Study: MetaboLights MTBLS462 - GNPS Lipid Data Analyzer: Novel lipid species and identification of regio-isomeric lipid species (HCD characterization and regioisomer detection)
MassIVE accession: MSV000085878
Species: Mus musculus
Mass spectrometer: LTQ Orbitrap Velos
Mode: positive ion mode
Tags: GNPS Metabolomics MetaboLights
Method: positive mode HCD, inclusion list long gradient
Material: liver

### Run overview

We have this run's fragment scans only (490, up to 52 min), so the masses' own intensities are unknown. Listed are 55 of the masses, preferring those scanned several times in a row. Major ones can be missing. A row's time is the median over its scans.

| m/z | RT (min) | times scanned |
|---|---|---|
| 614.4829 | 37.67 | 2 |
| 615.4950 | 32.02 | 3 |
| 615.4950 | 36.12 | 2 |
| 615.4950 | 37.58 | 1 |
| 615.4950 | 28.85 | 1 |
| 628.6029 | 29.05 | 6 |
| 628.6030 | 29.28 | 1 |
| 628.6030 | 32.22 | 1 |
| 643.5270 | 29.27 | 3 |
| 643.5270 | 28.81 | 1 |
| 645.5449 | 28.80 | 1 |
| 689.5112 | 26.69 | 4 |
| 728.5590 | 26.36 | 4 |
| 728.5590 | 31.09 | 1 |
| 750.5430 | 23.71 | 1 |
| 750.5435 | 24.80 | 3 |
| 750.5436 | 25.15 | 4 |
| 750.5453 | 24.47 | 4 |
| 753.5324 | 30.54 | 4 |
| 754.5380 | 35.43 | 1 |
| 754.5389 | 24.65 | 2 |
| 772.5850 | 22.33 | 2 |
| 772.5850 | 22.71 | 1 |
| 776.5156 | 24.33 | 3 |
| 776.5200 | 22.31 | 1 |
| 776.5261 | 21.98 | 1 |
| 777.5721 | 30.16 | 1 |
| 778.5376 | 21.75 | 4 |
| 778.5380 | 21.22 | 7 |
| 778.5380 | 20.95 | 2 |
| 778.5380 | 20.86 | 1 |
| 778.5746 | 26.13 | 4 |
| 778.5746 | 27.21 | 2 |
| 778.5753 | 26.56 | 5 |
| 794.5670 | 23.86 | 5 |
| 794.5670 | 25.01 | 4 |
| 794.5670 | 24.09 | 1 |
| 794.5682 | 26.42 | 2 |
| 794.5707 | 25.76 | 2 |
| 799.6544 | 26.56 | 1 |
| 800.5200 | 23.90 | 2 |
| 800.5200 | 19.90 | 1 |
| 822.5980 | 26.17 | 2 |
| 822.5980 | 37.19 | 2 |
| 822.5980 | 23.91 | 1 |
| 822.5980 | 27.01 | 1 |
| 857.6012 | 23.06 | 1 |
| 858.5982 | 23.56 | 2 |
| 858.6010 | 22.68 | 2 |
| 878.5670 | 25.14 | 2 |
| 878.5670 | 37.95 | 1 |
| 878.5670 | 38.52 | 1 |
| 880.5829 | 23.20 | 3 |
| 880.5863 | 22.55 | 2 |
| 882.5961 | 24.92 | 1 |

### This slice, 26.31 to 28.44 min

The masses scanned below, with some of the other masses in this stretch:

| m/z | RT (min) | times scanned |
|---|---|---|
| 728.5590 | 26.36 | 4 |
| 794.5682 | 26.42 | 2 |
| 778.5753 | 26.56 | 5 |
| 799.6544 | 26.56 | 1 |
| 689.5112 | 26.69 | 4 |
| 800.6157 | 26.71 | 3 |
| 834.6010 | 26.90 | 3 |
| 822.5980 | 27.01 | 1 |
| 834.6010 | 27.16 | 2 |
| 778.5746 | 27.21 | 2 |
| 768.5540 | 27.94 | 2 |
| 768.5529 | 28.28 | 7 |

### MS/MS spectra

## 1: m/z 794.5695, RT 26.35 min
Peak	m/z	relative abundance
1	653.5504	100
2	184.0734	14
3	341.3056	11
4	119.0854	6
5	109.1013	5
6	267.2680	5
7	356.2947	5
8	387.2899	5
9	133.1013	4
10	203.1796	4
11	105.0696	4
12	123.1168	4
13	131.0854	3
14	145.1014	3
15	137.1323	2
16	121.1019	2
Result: Composition C45H81NO8P+; not identified further. Class: Glycerophospholipids.

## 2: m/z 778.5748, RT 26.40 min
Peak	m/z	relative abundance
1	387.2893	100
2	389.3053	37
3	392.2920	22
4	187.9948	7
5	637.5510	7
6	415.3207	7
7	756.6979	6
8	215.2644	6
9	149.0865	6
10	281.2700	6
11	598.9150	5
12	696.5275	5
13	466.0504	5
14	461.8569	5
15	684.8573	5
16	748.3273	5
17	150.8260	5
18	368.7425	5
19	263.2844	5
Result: Lipid PE O-40:6 (C45H80NO7P, [M+H]+); chains and positions are not fixed.

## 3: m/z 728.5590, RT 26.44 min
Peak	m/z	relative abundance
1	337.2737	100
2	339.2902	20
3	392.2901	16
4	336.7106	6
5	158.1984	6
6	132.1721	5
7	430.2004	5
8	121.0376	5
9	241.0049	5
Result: Composition C41H79NO7P+; not identified further. Class: Glycerophospholipids.

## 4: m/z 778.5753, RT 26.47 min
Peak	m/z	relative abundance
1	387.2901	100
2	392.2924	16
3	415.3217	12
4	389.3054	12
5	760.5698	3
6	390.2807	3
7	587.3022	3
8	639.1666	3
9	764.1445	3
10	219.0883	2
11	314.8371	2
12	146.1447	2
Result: Composition C45H81NO7P+; not identified further. Class: Glycerophospholipids.

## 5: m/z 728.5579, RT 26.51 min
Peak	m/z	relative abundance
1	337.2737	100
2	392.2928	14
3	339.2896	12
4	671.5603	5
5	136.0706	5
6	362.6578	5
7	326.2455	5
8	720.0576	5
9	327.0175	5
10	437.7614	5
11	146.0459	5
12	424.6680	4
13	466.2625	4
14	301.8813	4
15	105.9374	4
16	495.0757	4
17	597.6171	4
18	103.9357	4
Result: Composition C41H79NO7P+; not identified further. Class: Glycerophospholipids.

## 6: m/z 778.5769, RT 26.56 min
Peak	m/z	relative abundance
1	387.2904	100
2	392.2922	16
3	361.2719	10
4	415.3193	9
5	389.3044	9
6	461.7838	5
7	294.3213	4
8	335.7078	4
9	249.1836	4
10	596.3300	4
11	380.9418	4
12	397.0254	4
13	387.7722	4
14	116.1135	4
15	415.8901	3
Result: Composition C45H81NO7P+; not identified further. Class: Glycerophospholipids.

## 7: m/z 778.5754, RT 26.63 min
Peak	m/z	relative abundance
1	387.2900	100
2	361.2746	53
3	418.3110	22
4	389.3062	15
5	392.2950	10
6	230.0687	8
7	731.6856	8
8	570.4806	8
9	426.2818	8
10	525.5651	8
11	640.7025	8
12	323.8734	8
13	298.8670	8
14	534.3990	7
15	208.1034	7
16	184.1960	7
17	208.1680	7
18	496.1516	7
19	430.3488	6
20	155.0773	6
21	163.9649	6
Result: Composition C45H81NO7P+; not identified further. Class: Glycerophospholipids.

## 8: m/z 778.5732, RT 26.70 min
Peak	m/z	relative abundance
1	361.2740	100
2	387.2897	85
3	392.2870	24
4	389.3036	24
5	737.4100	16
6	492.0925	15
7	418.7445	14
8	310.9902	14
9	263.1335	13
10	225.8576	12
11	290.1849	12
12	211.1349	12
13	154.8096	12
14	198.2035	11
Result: Composition C45H81NO7P+; not identified further. Class: Glycerophospholipids.

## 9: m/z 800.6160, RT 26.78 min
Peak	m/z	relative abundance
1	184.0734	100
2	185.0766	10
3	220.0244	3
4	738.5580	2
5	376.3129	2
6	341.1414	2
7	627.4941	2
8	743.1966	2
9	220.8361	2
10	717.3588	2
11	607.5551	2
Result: Likely formula C45H86NO8P ([M+H]+, ion C45H87NO8P+). Class: Glycerophospholipids.

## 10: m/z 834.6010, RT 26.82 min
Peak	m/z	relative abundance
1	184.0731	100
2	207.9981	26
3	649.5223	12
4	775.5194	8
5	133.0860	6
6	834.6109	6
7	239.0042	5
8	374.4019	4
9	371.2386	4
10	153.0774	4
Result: Likely formula C48H84NO8P ([M+H]+, ion C48H85NO8P+). Class: Glycerophospholipids.

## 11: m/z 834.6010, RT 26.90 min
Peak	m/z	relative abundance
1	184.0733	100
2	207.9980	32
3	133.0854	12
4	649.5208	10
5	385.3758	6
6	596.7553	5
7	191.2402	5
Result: Likely formula C48H84NO8P ([M+H]+, ion C48H85NO8P+). Class: Glycerophospholipids.

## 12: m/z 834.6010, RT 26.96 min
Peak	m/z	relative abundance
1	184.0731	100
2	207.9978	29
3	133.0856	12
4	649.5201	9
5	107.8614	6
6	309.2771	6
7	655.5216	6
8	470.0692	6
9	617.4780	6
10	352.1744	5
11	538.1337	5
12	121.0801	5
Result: Likely formula C48H84NO8P ([M+H]+, ion C48H85NO8P+). Class: Glycerophospholipids.

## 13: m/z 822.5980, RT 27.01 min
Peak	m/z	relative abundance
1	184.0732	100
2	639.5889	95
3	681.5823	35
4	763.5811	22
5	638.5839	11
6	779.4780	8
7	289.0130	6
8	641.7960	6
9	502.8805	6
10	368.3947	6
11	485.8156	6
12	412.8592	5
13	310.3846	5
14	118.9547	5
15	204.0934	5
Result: Composition C47H85NO8P+; not identified further. Class: Glycerophospholipids.

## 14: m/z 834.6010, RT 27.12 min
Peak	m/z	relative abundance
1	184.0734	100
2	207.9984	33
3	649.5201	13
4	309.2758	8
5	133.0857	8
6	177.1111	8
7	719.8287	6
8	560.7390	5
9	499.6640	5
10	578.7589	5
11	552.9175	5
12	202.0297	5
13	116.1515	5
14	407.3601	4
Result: Likely formula C48H84NO8P ([M+H]+, ion C48H85NO8P+). Class: Glycerophospholipids.

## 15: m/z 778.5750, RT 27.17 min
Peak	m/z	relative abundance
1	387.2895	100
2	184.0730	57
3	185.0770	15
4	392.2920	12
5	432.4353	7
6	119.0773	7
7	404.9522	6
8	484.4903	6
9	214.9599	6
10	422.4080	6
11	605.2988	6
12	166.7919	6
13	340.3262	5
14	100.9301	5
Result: Composition C45H81NO7P+; not identified further. Class: Glycerophospholipids.

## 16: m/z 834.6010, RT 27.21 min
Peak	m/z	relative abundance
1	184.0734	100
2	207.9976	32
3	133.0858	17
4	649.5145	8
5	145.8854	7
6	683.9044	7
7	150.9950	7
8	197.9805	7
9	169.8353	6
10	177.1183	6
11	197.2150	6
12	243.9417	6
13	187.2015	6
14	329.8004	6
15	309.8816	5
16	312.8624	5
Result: Likely formula C48H84NO8P ([M+H]+, ion C48H85NO8P+). Class: Glycerophospholipids.

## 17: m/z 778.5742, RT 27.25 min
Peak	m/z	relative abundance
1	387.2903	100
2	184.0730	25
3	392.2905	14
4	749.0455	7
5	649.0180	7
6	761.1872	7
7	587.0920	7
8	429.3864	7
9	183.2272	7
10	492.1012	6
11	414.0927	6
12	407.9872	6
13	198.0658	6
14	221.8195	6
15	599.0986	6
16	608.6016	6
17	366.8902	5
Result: Composition C45H81NO7P+; not identified further. Class: Glycerophospholipids.

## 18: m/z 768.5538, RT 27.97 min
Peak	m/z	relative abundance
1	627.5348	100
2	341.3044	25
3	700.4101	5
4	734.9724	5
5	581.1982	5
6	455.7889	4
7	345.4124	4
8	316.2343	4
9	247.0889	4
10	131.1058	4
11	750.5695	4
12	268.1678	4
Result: Composition C43H79NO8P+; not identified further. Class: Glycerophospholipids.

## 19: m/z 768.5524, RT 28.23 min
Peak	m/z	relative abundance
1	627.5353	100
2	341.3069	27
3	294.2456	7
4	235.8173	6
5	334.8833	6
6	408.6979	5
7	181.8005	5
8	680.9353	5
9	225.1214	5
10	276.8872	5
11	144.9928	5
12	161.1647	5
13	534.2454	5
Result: Likely formula C43H78NO8P ([M+H]+, ion C43H79NO8P+). Class: Glycerophospholipids.

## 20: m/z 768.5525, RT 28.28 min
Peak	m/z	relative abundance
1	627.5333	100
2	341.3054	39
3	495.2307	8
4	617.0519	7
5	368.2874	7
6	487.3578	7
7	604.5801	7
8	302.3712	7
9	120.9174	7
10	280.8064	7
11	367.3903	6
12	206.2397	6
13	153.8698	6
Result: Composition C43H79NO8P+; not identified further. Class: Glycerophospholipids.

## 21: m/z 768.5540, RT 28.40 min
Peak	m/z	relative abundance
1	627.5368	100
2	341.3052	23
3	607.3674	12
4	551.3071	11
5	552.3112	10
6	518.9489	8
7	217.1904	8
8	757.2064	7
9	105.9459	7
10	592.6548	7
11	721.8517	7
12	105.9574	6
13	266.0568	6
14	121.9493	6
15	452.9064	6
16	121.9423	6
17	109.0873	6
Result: Likely formula C43H78NO8P ([M+H]+, ion C43H79NO8P+). Class: Glycerophospholipids.

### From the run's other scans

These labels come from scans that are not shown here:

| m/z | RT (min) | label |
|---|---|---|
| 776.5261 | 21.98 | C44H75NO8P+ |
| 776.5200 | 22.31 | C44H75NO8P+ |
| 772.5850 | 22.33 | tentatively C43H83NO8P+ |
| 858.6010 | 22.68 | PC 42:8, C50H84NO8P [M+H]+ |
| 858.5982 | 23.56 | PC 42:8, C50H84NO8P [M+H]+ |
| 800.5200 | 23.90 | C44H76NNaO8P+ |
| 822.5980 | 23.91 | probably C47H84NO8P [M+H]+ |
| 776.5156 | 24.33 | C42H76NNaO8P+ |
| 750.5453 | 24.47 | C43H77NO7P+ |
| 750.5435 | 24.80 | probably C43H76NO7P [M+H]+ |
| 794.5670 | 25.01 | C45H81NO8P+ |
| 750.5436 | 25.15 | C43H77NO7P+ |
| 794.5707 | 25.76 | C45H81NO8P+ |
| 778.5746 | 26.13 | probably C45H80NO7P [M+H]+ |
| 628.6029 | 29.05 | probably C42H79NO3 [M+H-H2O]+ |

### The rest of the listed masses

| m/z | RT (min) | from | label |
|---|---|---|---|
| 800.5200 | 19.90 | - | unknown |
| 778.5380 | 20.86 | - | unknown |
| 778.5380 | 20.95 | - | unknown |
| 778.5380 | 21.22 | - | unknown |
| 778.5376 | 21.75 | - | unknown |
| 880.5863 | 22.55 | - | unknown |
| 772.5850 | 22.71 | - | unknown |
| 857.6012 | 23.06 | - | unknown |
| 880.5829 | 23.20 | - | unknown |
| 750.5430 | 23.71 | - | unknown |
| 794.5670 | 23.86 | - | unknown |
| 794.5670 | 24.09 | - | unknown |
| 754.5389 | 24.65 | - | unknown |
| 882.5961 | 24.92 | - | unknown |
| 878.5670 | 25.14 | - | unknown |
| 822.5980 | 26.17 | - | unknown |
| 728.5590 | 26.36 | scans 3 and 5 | C41H79NO7P+ |
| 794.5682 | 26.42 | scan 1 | C45H81NO8P+ |
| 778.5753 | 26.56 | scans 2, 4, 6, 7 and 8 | PE O-40:6, C45H80NO7P [M+H]+ |
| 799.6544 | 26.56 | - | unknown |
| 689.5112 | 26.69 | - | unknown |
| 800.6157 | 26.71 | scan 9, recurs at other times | probably C45H86NO8P [M+H]+ (perhaps background, or a peak's tail) |
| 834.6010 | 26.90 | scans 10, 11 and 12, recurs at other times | probably C48H84NO8P [M+H]+ (perhaps background, or a peak's tail) |
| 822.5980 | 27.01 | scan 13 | C47H85NO8P+ |
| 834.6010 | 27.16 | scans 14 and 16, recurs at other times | probably C48H84NO8P [M+H]+ (perhaps background, or a peak's tail) |
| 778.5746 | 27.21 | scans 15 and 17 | C45H81NO7P+ |
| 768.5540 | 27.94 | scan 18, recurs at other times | C43H79NO8P+ (perhaps background, or a peak's tail) |
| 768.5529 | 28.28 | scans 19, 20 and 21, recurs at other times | probably C43H78NO8P [M+H]+ (perhaps background, or a peak's tail) |
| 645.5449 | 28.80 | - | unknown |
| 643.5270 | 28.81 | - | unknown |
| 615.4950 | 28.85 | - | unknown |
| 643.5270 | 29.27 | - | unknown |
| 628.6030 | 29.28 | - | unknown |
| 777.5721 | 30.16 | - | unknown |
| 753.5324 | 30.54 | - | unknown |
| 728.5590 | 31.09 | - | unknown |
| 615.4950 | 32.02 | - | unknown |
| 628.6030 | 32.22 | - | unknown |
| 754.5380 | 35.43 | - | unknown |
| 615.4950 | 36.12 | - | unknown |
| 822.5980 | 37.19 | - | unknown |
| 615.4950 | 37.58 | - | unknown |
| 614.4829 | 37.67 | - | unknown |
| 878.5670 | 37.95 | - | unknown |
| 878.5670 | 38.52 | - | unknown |